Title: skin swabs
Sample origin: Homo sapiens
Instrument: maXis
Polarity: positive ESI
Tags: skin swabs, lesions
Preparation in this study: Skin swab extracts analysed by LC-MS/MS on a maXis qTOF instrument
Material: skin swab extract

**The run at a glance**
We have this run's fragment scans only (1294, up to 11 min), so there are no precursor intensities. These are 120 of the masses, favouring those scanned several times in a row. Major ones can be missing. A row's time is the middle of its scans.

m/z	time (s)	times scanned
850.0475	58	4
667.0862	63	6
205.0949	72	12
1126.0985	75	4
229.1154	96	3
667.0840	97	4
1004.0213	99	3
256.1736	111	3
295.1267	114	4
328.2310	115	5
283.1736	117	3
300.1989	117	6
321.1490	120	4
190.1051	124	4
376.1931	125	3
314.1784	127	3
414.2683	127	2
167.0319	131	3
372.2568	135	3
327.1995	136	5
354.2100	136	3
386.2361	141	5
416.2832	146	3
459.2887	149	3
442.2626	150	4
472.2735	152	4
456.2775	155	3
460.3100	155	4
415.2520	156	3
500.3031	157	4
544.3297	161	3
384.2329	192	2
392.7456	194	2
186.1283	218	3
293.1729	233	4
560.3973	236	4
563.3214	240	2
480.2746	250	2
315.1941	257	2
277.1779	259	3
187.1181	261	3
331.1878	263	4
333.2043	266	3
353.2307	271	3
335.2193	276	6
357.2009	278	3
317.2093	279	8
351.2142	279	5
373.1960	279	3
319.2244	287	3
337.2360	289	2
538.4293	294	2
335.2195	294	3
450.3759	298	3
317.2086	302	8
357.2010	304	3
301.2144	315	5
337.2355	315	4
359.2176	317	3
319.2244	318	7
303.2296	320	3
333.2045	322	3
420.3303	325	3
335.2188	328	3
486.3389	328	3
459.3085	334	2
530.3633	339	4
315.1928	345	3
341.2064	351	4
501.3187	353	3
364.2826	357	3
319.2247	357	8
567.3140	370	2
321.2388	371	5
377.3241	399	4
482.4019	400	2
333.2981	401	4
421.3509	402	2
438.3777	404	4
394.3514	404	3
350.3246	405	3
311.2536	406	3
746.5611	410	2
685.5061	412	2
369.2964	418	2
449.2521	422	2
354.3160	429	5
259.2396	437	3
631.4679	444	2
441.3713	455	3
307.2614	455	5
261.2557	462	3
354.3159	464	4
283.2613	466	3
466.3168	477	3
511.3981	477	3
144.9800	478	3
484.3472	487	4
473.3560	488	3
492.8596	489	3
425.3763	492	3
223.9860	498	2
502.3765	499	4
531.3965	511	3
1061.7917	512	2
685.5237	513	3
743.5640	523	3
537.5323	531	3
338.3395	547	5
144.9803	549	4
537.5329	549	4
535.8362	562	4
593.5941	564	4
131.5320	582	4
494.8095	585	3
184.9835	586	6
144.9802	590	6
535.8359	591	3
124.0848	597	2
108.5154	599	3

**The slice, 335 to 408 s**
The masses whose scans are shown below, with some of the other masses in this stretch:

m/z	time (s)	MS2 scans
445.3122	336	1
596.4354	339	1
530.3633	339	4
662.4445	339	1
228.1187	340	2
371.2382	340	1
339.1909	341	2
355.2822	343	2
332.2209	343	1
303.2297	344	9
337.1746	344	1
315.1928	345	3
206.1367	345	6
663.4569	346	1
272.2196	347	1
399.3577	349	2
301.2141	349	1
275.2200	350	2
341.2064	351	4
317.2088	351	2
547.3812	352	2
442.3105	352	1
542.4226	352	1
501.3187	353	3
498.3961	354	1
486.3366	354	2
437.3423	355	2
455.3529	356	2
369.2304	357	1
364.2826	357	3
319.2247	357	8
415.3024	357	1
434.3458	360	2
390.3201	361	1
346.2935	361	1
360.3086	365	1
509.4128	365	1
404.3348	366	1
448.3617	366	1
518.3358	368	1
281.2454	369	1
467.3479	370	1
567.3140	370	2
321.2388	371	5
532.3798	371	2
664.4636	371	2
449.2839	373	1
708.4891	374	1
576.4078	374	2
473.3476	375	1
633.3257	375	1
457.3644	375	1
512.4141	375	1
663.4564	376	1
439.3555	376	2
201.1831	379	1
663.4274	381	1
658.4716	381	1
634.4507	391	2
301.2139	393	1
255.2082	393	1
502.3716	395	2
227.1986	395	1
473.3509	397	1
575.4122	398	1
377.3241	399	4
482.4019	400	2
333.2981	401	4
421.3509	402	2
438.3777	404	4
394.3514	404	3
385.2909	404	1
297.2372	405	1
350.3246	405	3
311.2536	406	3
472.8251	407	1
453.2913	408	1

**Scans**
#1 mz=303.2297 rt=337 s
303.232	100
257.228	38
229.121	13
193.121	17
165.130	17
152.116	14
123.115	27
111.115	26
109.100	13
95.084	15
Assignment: Tentative composition C20H31O2+.

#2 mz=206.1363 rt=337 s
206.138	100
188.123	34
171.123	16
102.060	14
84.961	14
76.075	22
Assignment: Tentative composition C9H20NO4+. A better scan would help confirm this.

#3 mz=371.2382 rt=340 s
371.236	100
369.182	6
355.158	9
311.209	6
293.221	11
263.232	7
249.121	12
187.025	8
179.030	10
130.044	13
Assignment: Tentative composition C18H36NaO6+. This ion alone may not settle the call.

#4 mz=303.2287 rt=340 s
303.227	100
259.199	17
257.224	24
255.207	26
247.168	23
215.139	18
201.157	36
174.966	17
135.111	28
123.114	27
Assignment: Precursor loses CH2O2 to 257.224, C4H8 to 247.168. Fragments with one fitting formula: 135.111 C5H15N2O2+.

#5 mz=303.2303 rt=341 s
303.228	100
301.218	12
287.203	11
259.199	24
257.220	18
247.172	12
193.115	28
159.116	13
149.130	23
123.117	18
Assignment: Tentative composition C20H31O2+.

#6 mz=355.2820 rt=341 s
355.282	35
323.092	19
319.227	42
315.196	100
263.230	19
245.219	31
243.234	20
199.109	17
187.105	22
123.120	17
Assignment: Composition C21H39O4+; not identified further. A better scan would help confirm this. Much of the strong signal is not assigned to this ion.

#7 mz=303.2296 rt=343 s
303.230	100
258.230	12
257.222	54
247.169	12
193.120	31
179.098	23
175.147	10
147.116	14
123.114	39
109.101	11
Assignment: Tentative composition C20H31O2+.

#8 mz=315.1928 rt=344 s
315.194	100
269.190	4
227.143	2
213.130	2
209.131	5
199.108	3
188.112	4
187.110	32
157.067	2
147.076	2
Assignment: Tentatively CC(C)c1ccc2c(c1)C(=O)CC1C(C)(C(=O)O)CCCC21C or a related isomer (C20H26O3, [M+H]+).
Candidates for C20H26O3 [M+H]+, with the chance of each: 0.30 CC(C)c1ccc2c(c1)C(=O)CC1C(C)(C(=O)O)CCCC21C; 0.70 something else
Peak assignments: m/z 315.194 precursor; m/z 269.190 C19H25O+ (loss of CH2O2); m/z 227.143 C16H19O+ (loss of C4H8O2); m/z 209.131 C16H17+; m/z 187.110 C13H15O+

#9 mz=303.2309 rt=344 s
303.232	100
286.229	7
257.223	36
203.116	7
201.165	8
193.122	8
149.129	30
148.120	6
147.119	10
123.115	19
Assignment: Composition C20H31O2+; not identified further.

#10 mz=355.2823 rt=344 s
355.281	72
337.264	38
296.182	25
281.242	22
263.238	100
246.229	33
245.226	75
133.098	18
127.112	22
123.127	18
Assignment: Tentative composition C21H39O4+.

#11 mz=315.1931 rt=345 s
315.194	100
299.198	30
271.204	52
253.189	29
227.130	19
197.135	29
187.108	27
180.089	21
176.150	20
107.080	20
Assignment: Tentative composition C20H27O3+. A better scan would help confirm this. Much of the strong signal is not assigned to this ion.

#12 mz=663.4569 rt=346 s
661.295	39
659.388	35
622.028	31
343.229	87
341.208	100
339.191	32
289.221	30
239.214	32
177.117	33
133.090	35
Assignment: Tentative composition C40H64NaO6+. A better scan would help confirm this.

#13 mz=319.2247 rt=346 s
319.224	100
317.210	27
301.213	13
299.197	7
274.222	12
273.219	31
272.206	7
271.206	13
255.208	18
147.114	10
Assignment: Tentative composition C20H31O3+.

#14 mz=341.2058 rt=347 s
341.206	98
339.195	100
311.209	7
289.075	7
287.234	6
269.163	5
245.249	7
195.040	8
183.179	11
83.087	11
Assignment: Composition C20H30NaO3+; not identified further. This ion alone may not settle the call.

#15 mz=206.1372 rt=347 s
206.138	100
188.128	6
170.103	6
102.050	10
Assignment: Tentative composition C9H20NO4+.

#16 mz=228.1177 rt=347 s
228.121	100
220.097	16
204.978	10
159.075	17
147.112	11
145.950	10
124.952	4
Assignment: Tentative composition C9H19NNaO4+. This ion alone may not settle the call.

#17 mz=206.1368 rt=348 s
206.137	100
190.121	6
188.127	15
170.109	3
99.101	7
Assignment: Tentative composition C9H20NO4+.
Candidates for C9H19NO4 [M+H]+, with the chance of each: 0.37 Dexpanthenol, CC(C)(CO)C(O)C(=O)NCCCO; 0.63 something else
Peak assignments: m/z 206.137 precursor; m/z 188.127 C9H18NO3+ (loss of H2O)

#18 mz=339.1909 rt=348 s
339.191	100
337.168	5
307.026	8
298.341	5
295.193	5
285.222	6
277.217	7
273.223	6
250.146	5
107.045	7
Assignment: Composition C20H28NaO3+; not identified further. This ion alone may not settle the call.

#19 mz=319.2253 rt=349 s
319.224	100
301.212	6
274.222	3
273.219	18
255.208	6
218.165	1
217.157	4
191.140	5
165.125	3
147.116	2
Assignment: Likely formula C20H30O3 ([M+H]+, ion C20H31O3+).
Candidates for C20H30O3 [M+H]+, with the chance of each: 0.10 Isosteviol, CC12CCC3C(CCC4C(C)(C(=O)O)CCCC34C)(CC1=O)C2; 0.06 Steviol, C=C1CC23CCC4C(C)(C(=O)O)CCCC4(C)C2CCC1(O)C3; 0.84 something else
Peak assignments: m/z 319.224 precursor; m/z 273.219 C19H29O+ (loss of CH2O2); m/z 255.208 C19H27+ (loss of CH2O2 + H2O); m/z 217.157 C15H21O+; m/z 147.116 C11H15+

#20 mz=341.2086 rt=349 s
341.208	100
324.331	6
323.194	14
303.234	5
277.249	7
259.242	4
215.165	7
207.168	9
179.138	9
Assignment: Composition C20H30NaO3+; not identified further. This ion alone may not settle the call.

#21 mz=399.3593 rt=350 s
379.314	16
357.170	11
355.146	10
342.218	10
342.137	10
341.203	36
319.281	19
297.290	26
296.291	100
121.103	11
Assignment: Tentative composition C23H47N2O3+.
Candidates for C23H46N2O3 [M+H]+, with the chance of each: 0.49 pendecamaine, CCCCCCCCCCCCCCCC(=O)NCCC[N+](C)(C)CC(=O)[O-]; 0.51 something else
Peak assignments: m/z 297.290 C18H37N2O+; m/z 296.291 C19H38NO+

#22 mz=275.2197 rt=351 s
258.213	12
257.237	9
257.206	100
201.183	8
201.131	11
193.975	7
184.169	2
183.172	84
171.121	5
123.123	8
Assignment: Composition C15H31O4+; not identified further. A better scan would help confirm this.

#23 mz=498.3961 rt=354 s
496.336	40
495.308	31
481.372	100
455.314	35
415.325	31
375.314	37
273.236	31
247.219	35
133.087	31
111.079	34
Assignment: Precursor loses NH3 to 481.372.

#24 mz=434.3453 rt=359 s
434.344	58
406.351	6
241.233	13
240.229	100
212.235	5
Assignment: Likely formula C23H47NO6 ([M+H]+, ion C23H48NO6+).
Candidates for C23H47NO6 [M+H]+, with the chance of each: 0.23 CCCCCCCCCCCCN(C=O)CCOCCOCCOCCOCCO (in silico); 0.77 something else
Peak assignments: m/z 434.344 precursor; m/z 406.351 C22H48NO5+ (loss of CO); m/z 240.229 C15H30NO+; m/z 212.235 C14H30N+

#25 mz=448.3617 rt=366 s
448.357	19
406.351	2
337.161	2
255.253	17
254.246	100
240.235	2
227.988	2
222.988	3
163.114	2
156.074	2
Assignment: Tentative formulas, best first: C24H50NO6+, score 0.47.

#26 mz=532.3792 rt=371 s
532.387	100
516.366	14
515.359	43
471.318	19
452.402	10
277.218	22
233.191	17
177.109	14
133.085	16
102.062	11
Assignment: Tentative composition C28H54NO8+. The call may need more than this one scan.
Peak assignments: m/z 532.387 precursor; m/z 515.359 C28H51O8+ (loss of NH3); m/z 277.218 C18H29O2+; m/z 233.191 C16H25O+

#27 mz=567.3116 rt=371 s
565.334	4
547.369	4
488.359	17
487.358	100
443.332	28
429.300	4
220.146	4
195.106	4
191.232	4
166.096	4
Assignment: Tentatively CCCCCCCCCCCCCOCCOCCOCCOCCOCCOCCOS(=O)(=O)O or a related isomer (C25H52O10S, [M+Na]+).
Peak assignments: m/z 487.358 C25H52NaO7+ (loss of SO3); m/z 443.332 C23H48NaO6+

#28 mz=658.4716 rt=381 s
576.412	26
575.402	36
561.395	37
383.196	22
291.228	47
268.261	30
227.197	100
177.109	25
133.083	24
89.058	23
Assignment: Composition C32H68NO12+; not identified further. A better scan would help confirm this.
Peak assignments: m/z 576.412 C30H58NO9+; m/z 561.395 C30H57O9+; m/z 291.228 C19H31O2+; m/z 268.261 C17H34NO+; m/z 89.058 C4H9O2+

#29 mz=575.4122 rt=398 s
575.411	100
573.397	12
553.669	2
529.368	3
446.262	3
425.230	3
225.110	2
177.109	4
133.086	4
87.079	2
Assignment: Precursor loses C2H6O to 529.368.

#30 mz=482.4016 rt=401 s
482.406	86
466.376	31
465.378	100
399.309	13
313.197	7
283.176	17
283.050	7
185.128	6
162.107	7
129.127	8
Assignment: Tentative composition C25H56NO7+. A better scan would help confirm this.
Peak assignments: m/z 482.406 precursor; m/z 466.376 C24H52NO7+ (loss of CH4); m/z 465.378 C25H53O7+ (loss of NH3); m/z 283.176 C12H27O7+; m/z 129.127 C8H17O+

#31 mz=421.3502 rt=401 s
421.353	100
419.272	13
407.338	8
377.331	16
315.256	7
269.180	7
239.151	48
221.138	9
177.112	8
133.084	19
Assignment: Likely formula C23H48O6 ([M+H]+, ion C23H49O6+). A better scan would help confirm this.
Candidates for C23H48O6 [M+H]+, with the chance of each: 0.23 2-[2-[2-[2-(2-tridecoxyethoxy)ethoxy]ethoxy]ethoxy]ethanol, CCCCCCCCCCCCCOCCOCCOCCOCCOCCO; 0.05 CCCCCCCCOCCOCCOCCOCCOCCOCCCCC; 0.05 CCCCCCCOCCOCCOCCOCCOCCOCCCCCC; 0.04 CCCCCCCC(CCCCC)OCCOCCOCCOCCOCCO; 0.03 CCCCCCCCC(CCCC)OCCOCCOCCOCCOCCO; 0.60 something else
Peak assignments: m/z 421.353 precursor; m/z 407.338 C22H47O6+ (loss of CH2); m/z 239.151 C10H23O6+

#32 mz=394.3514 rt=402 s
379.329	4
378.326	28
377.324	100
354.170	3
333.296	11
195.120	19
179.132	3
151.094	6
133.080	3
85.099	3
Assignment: Tentative composition C21H48NO5+. This ion alone may not settle the call.
Peak assignments: m/z 377.324 C21H45O5+ (loss of NH3); m/z 333.296 C19H41O4+ (loss of C2H7NO)

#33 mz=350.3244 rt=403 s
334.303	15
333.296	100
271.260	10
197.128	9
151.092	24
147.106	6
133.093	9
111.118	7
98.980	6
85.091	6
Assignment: Precursor loses NH3 to 333.296. Fragments with one fitting formula: 111.118 C8H15+.

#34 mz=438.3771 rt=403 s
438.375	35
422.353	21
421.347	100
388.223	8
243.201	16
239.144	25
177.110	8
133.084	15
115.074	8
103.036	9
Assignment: Appears at about the same time as scan 31, and the two masses fit one molecule, C23H48O6, as [M+H]+ there and [M+NH4]+ here. The ion is then C23H52NO6+.
Peak assignments: m/z 438.375 precursor; m/z 421.347 C23H49O6+ (loss of NH3); m/z 115.074 C6H11O2+

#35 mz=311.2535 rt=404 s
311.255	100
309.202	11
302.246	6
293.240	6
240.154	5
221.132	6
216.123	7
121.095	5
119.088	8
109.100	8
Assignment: Fragments with one fitting formula: 121.095 C4H13N2O2+.

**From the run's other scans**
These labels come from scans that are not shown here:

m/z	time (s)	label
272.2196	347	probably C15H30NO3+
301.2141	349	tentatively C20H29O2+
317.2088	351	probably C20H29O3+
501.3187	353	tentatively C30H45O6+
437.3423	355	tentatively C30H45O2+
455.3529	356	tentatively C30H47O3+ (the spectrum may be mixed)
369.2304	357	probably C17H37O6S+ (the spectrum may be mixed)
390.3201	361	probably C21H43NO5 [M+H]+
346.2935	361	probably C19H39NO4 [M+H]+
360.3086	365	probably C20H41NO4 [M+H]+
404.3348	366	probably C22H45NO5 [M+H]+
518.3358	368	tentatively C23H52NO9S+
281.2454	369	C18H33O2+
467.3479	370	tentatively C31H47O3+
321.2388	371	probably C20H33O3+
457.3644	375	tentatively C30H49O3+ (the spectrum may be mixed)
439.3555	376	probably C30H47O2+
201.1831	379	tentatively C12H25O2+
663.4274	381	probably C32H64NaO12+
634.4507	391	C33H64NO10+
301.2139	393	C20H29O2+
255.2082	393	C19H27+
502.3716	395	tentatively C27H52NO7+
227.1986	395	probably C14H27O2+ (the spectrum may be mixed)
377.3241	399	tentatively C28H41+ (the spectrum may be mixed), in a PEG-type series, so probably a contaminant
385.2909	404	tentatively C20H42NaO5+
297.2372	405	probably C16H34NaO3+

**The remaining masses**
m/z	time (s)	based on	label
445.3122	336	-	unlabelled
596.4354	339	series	likely a PEG-type polymer or detergent, one of a series 44.026 Da apart in neutral mass
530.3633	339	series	likely a PEG-type polymer or detergent, one of a series 44.026 Da apart in neutral mass
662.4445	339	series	likely a PEG-type polymer or detergent, one of a series 44.026 Da apart in neutral mass
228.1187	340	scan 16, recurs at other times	tentatively C9H19NNaO4+ (perhaps background, or a peak's tail)
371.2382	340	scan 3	tentatively C18H36NaO6+
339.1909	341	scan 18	probably C20H28NaO3+
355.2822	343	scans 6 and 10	probably C21H39O4+ (the spectrum may be mixed)
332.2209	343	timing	probably [M+NH4]+ of the molecule that gives 315.1928 (tentatively CC(C)c1ccc2c(c1)C(=O)CC1C(C)(C(=O)O)CCCC21C or an isomer)
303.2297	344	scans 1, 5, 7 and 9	tentatively C20H31O2+
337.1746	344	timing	probably [M+Na]+ of the molecule that gives 315.1928 (tentatively CC(C)c1ccc2c(c1)C(=O)CC1C(C)(C(=O)O)CCCC21C or an isomer)
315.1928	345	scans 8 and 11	tentatively CC(C)c1ccc2c(c1)C(=O)CC1C(C)(C(=O)O)CCCC21C or an isomer, C20H26O3 [M+H]+
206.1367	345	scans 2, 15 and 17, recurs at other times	tentatively C9H20NO4+ (perhaps background, or a peak's tail)
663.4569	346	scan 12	tentatively C40H64NaO6+
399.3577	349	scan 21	tentatively C23H47N2O3+
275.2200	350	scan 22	probably C15H31O4+
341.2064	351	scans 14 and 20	probably C20H30NaO3+
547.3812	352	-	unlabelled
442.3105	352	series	likely a PEG-type polymer or detergent, one of a series 44.026 Da apart in neutral mass
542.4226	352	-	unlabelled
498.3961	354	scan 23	unlabelled
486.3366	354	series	likely a PEG-type polymer or detergent, one of a series 44.026 Da apart in neutral mass
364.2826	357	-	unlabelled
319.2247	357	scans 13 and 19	probably C20H30O3 [M+H]+
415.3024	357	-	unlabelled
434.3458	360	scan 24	probably C23H47NO6 [M+H]+
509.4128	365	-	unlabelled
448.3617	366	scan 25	unlabelled
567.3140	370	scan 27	tentatively CCCCCCCCCCCCCOCCOCCOCCOCCOCCOCCOS(=O)(=O)O or an isomer, C25H52O10S [M+Na]+, usually a lab contaminant
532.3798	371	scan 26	tentatively C28H54NO8+
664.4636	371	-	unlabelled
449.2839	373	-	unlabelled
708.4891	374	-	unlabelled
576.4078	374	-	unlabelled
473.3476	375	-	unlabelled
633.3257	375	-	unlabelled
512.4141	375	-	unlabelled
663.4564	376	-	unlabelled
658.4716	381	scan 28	probably C32H68NO12+
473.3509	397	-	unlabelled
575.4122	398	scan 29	unlabelled
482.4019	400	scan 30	tentatively C25H56NO7+
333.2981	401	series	likely a PEG-type polymer or detergent, one of a series 44.026 Da apart in neutral mass
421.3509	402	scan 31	probably C23H48O6 [M+H]+, in a PEG-type series, so probably a contaminant
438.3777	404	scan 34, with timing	probably [M+NH4]+ of the molecule that gives 421.3509 (C23H48O6), in a PEG-type series, so probably a contaminant
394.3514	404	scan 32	tentatively C21H48NO5+
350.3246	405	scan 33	unlabelled
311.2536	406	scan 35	unlabelled
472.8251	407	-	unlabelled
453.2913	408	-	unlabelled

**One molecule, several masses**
- At 345 s, 3 masses probably come from one molecule, tentatively CC(C)c1ccc2c(c1)C(=O)CC1C(C)(C(=O)O)CCCC21C or an isomer (C20H26O3): 315.1928 [M+H]+, 337.1746 [M+Na]+ and 332.2209 [M+NH4]+.
- At 402 s, 2 masses probably come from one molecule, C23H48O6, in a PEG-type series, so probably a contaminant: 421.3509 [M+H]+ and 438.3777 [M+NH4]+.